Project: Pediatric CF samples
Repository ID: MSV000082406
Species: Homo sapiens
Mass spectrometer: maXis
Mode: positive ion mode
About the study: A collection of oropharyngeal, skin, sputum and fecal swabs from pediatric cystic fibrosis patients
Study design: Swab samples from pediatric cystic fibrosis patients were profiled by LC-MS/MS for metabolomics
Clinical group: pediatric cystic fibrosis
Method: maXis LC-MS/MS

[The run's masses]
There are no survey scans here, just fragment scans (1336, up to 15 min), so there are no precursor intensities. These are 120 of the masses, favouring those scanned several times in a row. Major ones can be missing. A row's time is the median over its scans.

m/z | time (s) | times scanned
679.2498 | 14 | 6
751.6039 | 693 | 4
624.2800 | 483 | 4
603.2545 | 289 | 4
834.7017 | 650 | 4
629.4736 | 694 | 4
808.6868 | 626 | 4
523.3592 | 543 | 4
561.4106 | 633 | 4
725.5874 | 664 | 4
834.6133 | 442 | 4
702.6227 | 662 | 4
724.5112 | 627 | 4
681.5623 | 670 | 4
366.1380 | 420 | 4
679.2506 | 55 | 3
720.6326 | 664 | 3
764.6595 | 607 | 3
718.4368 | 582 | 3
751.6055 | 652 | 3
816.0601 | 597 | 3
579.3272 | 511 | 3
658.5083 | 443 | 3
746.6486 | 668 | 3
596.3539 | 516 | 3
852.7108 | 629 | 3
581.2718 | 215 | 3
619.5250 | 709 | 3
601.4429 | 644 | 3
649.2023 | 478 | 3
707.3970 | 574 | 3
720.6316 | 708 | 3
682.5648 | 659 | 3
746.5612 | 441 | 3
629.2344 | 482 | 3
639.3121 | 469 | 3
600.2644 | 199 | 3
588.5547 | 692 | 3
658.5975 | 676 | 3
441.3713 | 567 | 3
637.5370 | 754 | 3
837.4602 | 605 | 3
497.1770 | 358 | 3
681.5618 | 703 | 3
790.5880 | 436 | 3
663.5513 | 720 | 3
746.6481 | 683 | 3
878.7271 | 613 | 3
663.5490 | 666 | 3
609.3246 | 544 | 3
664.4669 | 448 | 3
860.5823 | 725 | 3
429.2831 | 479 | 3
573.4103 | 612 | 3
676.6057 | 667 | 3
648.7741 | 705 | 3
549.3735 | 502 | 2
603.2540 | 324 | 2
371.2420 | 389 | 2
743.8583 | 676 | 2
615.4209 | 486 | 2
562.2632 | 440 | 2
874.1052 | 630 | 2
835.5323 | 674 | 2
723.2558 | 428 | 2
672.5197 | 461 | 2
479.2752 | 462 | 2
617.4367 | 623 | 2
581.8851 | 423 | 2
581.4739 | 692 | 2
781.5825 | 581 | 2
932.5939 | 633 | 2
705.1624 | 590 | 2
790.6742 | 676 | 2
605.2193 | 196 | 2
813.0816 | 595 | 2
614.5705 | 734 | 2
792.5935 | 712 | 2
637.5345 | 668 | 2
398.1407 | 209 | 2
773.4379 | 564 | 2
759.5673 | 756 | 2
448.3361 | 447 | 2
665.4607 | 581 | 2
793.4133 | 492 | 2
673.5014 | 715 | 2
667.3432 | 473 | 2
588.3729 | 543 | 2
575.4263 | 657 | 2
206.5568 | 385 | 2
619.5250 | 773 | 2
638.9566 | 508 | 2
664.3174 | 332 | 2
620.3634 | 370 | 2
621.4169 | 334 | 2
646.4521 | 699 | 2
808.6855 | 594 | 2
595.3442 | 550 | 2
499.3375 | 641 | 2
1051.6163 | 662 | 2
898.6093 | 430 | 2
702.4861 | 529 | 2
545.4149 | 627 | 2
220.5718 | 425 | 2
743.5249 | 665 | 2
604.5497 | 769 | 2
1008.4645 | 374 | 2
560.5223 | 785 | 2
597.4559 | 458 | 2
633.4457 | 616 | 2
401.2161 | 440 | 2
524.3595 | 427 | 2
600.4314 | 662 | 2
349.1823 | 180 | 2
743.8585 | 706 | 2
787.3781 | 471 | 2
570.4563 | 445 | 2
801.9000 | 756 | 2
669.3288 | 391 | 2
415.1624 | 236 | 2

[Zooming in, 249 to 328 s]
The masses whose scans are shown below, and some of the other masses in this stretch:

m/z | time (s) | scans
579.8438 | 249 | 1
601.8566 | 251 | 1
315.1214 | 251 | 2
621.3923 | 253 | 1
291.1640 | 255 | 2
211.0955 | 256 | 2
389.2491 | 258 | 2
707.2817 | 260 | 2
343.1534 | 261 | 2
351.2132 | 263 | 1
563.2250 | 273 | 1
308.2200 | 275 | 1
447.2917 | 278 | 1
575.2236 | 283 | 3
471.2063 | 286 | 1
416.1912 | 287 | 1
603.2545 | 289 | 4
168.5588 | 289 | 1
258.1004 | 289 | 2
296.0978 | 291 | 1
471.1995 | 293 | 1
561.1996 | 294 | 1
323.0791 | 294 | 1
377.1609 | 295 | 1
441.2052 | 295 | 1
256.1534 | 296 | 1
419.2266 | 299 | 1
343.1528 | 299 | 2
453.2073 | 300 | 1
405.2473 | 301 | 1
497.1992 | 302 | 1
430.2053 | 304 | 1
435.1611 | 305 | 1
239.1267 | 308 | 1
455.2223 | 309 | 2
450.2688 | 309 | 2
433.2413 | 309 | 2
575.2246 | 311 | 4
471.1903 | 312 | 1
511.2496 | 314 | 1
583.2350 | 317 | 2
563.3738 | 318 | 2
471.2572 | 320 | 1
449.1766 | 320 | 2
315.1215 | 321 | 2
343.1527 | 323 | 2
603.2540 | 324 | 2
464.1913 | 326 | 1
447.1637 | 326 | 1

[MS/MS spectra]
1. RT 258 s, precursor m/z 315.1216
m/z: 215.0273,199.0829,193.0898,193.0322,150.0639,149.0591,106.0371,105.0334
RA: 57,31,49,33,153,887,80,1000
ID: [M+H]+ of C18H18O5; probably Diethylene glycol dibenzoate, O=C(OCCOCCOC(=O)c1ccccc1)c1ccccc1 or a near isomer. Confidence 0.82.
Ranked candidates for C18H18O5 [M+H]+: Diethylene glycol dibenzoate, O=C(OCCOCCOC(=O)c1ccccc1)c1ccccc1, p=47%; not listed, p=53%

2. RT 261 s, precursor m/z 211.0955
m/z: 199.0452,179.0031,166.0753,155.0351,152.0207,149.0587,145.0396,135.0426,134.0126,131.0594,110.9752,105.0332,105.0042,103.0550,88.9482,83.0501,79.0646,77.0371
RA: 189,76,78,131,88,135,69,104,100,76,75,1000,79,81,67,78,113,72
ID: C11H15O4+; most likely C11H14O4 as [M+H]+. No structure assigned. Confidence 0.84.
Ranked candidates for C11H14O4 [M+H]+: 2-(2-Hydroxyethoxy)ethyl benzoate, O=C(OCCOCCO)c1ccccc1, p=38%; 2,2-dimethoxyethyl benzoate, COC(COC(=O)c1ccccc1)OC, p=3%; not listed, p=59%

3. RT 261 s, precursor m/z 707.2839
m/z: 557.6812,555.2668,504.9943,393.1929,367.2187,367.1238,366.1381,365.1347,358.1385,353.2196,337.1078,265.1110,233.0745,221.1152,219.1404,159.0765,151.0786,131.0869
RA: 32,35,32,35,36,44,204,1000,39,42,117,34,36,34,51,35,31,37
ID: Tentatively Di(propylene glycol) dibenzoate, CC(COCC(C)OC(=O)c1ccccc1)OC(=O)c1ccccc1 or a related isomer (C20H22O5, [2M+Na]+). This ion alone may not settle the call. Confidence 0.50.

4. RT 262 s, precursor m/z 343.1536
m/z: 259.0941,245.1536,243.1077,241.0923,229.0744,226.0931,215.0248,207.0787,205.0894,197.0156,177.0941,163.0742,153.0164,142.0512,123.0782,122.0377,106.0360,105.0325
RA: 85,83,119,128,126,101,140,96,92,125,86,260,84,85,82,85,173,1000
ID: C20H23O5+; most likely C20H22O5 as [M+H]+. No structure assigned. Confidence 0.87.
Ranked candidates for C20H22O5 [M+H]+: Di(propylene glycol) dibenzoate, CC(COCC(C)OC(=O)c1ccccc1)OC(=O)c1ccccc1, p=21%; 3-(3-benzoyloxypropoxy)propyl benzoate, O=C(OCCCOCCCOC(=O)c1ccccc1)c1ccccc1, p=18%; 2-(2-benzoyloxypropoxy)propyl benzoate, CC(COC(=O)c1ccccc1)OCC(C)OC(=O)c1ccccc1, p=8%; not listed, p=53%

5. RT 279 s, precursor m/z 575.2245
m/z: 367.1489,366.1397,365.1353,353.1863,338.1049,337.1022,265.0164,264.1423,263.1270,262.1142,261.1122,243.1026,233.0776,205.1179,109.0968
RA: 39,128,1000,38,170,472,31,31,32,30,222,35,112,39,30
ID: C31H36NaO9+; most likely C31H36O9 as [M+Na]+. No structure assigned. Confidence 0.76.

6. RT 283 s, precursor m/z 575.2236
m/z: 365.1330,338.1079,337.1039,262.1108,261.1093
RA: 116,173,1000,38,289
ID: Ion formula probably C31H36NaO9+. Confidence 0.60.

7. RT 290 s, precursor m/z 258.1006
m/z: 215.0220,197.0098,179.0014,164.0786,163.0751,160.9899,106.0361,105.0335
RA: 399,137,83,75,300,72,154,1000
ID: Reads as calcium adduct ion (CaC10H20NO4+). Confidence 0.52.

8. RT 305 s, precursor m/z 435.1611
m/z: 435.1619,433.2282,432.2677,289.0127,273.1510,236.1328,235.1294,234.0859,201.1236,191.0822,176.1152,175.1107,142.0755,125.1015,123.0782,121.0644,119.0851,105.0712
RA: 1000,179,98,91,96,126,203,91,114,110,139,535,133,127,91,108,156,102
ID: Ion formula probably C20H28NaO9+. This scan alone may not settle the call.

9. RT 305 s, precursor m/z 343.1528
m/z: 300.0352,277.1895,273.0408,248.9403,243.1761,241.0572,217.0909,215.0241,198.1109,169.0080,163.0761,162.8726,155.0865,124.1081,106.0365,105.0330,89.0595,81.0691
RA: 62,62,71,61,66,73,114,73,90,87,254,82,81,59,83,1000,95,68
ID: Tentatively Di(propylene glycol) dibenzoate, CC(COCC(C)OC(=O)c1ccccc1)OC(=O)c1ccccc1 or a related isomer (C20H22O5, [M+H]+). Confidence 0.58.
Ranked candidates for C20H22O5 [M+H]+: Di(propylene glycol) dibenzoate, CC(COCC(C)OC(=O)c1ccccc1)OC(=O)c1ccccc1, p=43%; 2-(2-benzoyloxypropoxy)propyl benzoate, CC(COC(=O)c1ccccc1)OCC(C)OC(=O)c1ccccc1, p=7%; not listed, p=50%

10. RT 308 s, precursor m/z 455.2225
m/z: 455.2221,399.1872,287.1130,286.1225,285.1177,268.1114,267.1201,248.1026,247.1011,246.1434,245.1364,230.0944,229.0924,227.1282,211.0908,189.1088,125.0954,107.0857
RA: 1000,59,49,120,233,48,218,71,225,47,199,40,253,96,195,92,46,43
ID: The ion is C21H36NaO9+. This ion alone may not settle the call.

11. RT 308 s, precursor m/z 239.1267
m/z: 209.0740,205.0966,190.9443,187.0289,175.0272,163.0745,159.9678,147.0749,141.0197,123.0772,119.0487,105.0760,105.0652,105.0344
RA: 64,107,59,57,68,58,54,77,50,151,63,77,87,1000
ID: The ion is C13H19O4+. This scan alone may not settle the call.

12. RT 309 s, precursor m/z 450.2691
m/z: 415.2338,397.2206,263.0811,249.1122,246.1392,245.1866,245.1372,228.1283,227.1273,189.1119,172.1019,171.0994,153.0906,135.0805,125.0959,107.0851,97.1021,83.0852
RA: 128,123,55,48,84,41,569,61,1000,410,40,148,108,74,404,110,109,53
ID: Precursor loses H2O + NH3 to 415.2338. Ion formula probably C21H40NO9+.

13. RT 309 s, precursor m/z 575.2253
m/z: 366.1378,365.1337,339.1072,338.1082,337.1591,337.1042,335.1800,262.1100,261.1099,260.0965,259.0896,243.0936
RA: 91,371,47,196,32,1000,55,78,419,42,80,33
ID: C31H36NaO9+; most likely C31H36O9 as [M+Na]+. No structure assigned. Confidence 0.77.

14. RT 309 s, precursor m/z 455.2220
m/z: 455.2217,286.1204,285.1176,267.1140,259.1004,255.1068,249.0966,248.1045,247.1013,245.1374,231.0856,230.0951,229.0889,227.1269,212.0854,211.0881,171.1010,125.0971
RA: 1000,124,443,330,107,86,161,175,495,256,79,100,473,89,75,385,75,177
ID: Ion formula probably C21H36NaO9+. This ion alone may not settle the call.

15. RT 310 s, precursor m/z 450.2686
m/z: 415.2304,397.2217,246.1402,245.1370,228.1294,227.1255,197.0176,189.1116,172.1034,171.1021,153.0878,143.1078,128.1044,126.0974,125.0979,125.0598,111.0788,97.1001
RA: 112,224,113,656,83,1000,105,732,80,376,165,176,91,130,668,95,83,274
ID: Precursor loses H2O + NH3 to 415.2304. Ion formula probably C21H40NO9+. This scan alone may not settle the call.

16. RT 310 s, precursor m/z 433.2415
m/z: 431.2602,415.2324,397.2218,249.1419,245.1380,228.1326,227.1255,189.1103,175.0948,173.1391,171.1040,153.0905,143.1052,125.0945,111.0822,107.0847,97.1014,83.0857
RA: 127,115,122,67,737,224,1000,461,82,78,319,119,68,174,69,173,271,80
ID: Precursor loses H2O to 415.2324, 2 H2O to 397.2218. Ion formula probably C21H37O9+. This scan alone may not settle the call.

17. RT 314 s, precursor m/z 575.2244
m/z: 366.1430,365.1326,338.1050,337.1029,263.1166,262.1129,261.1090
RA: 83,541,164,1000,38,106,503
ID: C31H36NaO9+; most likely C31H36O9 as [M+Na]+. No structure assigned. Confidence 0.78.

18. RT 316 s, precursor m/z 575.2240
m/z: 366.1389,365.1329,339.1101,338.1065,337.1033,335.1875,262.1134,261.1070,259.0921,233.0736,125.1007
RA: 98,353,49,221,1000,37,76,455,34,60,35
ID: Ion formula probably C31H36NaO9+. Confidence 0.60.

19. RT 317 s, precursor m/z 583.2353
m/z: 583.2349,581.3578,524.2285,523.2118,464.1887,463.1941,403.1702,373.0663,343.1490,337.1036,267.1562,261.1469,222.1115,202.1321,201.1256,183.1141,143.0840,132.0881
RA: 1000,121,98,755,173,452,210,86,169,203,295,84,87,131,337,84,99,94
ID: The ion is C26H40NaO13+. This scan alone may not settle the call. Confidence 0.92.

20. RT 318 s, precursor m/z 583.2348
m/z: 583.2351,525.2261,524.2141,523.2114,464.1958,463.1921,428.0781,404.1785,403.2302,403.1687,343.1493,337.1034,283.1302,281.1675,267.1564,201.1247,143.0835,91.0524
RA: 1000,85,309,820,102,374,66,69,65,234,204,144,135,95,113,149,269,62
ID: Ion formula probably C26H40NaO13+. Confidence 0.72.

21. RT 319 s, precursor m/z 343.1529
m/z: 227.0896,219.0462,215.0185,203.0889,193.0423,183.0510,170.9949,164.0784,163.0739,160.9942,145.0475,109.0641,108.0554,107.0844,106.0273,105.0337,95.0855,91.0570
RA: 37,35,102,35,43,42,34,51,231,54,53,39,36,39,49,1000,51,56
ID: Tentatively Di(propylene glycol) dibenzoate, CC(COCC(C)OC(=O)c1ccccc1)OC(=O)c1ccccc1 or a related isomer (C20H22O5, [M+H]+). Confidence 0.61.
Ranked candidates for C20H22O5 [M+H]+: Di(propylene glycol) dibenzoate, CC(COCC(C)OC(=O)c1ccccc1)OC(=O)c1ccccc1, p=31%; 2-(2-benzoyloxypropoxy)propyl benzoate, CC(COC(=O)c1ccccc1)OCC(C)OC(=O)c1ccccc1, p=10%; 3-(2-benzoyloxypropoxy)propyl benzoate, CC(COCCCOC(=O)c1ccccc1)OC(=O)c1ccccc1, p=9%; not listed, p=50%

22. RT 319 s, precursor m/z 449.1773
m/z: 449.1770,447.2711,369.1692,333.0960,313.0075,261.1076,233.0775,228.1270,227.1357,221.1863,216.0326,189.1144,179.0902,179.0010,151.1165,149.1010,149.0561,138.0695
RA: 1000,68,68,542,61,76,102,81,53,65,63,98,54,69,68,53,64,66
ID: Ion formula probably C21H30NaO9+. This scan alone may not settle the call.

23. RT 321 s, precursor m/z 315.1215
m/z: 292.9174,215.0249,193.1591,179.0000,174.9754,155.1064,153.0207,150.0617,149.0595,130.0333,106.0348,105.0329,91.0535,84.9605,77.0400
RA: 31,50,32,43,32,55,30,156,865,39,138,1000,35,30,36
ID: [M+H]+ of C18H18O5; probably Diethylene glycol dibenzoate, O=C(OCCOCCOC(=O)c1ccccc1)c1ccccc1 or a near isomer. Confidence 0.81. Class: Benzene and substituted derivatives.
Ranked candidates for C18H18O5 [M+H]+: Diethylene glycol dibenzoate, O=C(OCCOCCOC(=O)c1ccccc1)c1ccccc1, p=47%; not listed, p=53%

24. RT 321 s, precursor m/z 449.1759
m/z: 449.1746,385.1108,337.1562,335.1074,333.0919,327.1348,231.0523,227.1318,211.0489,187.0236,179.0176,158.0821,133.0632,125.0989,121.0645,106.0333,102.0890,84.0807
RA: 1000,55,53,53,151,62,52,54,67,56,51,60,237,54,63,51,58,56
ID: Fragments with one fitting formula: 121.0645 C8H9O+, 84.0807 C5H10N+. Commonly read as 84.0807 (lysine or pipecolate immonium), though other structures fit.

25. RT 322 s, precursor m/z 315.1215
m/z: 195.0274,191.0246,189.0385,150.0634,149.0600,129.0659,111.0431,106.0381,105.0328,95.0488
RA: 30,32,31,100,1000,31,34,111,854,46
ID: [M+H]+ of C18H18O5; probably Diethylene glycol dibenzoate, O=C(OCCOCCOC(=O)c1ccccc1)c1ccccc1 or a near isomer. Confidence 0.83. Class: Benzene and substituted derivatives.
Ranked candidates for C18H18O5 [M+H]+: Diethylene glycol dibenzoate, O=C(OCCOCCOC(=O)c1ccccc1)c1ccccc1, p=47%; not listed, p=53%

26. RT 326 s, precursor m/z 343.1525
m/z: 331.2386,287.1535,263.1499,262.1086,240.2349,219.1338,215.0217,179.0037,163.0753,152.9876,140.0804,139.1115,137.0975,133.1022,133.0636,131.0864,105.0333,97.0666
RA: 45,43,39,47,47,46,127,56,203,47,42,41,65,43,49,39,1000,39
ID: Tentatively Di(propylene glycol) dibenzoate, CC(COCC(C)OC(=O)c1ccccc1)OC(=O)c1ccccc1 or a related isomer (C20H22O5, [M+H]+). Confidence 0.69.
Ranked candidates for C20H22O5 [M+H]+: Di(propylene glycol) dibenzoate, CC(COCC(C)OC(=O)c1ccccc1)OC(=O)c1ccccc1, p=43%; 2-(2-benzoyloxypropoxy)propyl benzoate, CC(COC(=O)c1ccccc1)OCC(C)OC(=O)c1ccccc1, p=10%; 3-(2-benzoyloxypropoxy)propyl benzoate, CC(COCCCOC(=O)c1ccccc1)OC(=O)c1ccccc1, p=9%; not listed, p=38%

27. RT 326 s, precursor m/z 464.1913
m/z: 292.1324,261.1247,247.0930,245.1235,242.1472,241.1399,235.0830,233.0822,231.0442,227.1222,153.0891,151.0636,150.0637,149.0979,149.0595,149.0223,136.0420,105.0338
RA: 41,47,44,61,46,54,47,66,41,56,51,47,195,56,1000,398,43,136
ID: C23H30NO9+; most likely C23H26O9 as [M+NH4]+. No structure assigned. Confidence 0.90. Class: Benzene and substituted derivatives. This scan alone may not settle the call.
Ranked candidates for C23H26O9 [M+NH4]+: O=C(OCCOCCOC(=O)c1ccccc1C(=O)OCCOCCO)c1ccccc1 (in silico), p=7%; O=C(OCCOCCOCCOCCOC(=O)c1ccccc1C(=O)O)c1ccccc1 (in silico), p=7%; not listed, p=86%

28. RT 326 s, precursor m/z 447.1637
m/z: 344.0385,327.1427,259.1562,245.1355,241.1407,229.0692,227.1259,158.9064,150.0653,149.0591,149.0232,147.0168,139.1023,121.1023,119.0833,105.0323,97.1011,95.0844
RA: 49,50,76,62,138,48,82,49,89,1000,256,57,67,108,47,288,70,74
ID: Comes out with scan 27, and together they fit one molecule, C23H26O9, as [M+NH4]+ there and [M+H]+ here. That would make the ion C23H27O9+.

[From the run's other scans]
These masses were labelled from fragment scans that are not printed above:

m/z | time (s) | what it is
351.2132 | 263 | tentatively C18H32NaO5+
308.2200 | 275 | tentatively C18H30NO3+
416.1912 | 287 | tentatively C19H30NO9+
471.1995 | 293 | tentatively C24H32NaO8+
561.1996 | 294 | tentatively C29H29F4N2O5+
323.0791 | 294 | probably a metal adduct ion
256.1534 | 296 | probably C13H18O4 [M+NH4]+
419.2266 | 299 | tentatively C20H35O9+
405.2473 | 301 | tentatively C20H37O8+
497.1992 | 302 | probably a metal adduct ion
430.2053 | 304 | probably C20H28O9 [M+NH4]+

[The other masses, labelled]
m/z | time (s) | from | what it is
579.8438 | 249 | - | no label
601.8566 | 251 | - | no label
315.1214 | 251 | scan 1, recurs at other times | likely Diethylene glycol dibenzoate or an isomer, C18H18O5 [M+H]+, usually a lab contaminant (perhaps background, or a peak's tail)
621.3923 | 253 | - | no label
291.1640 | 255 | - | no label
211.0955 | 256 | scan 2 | probably C11H14O4 [M+H]+
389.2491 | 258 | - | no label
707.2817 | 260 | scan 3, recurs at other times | tentatively Di(propylene glycol) dibenzoate or an isomer, C20H22O5 [2M+Na]+, usually a lab contaminant (perhaps background, or a peak's tail)
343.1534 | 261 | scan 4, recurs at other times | probably C20H22O5 [M+H]+ (perhaps background, or a peak's tail)
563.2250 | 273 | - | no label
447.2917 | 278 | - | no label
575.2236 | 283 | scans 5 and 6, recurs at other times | probably C31H36O9 [M+Na]+ (perhaps background, or a peak's tail)
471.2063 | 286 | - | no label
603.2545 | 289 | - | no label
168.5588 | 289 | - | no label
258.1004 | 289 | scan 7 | probably a calcium adduct ion
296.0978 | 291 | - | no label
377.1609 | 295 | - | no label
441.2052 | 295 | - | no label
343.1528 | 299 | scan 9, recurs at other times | tentatively Di(propylene glycol) dibenzoate or an isomer, C20H22O5 [M+H]+, usually a lab contaminant (perhaps background, or a peak's tail)
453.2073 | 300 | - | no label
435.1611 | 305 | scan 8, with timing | probably [M+Na]+ of the molecule that gives 430.2053 (C20H28O9)
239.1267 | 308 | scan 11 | probably C13H19O4+
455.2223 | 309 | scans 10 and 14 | probably C21H36NaO9+
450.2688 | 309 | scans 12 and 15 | tentatively C21H40NO9+
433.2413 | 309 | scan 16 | tentatively C21H37O9+
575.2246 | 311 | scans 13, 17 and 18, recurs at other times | probably C31H36O9 [M+Na]+ (perhaps background, or a peak's tail)
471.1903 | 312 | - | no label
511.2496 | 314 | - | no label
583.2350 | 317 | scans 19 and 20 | probably C26H40NaO13+
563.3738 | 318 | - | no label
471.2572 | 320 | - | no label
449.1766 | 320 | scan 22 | tentatively C21H30NaO9+
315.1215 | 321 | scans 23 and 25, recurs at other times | likely Diethylene glycol dibenzoate or an isomer, C18H18O5 [M+H]+, usually a lab contaminant (perhaps background, or a peak's tail)
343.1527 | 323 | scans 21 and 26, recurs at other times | tentatively Di(propylene glycol) dibenzoate or an isomer, C20H22O5 [M+H]+, usually a lab contaminant (perhaps background, or a peak's tail)
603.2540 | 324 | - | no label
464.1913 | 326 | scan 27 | probably C23H26O9 [M+NH4]+
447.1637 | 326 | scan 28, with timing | probably [M+H]+ of the molecule that gives 464.1913 (C23H26O9)

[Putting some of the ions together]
- At 304 s, 2 masses probably come from one molecule, C20H28O9: 430.2053 [M+NH4]+ and 435.1611 [M+Na]+.
- At 326 s, 2 masses probably come from one molecule, C23H26O9: 464.1913 [M+NH4]+ and 447.1637 [M+H]+.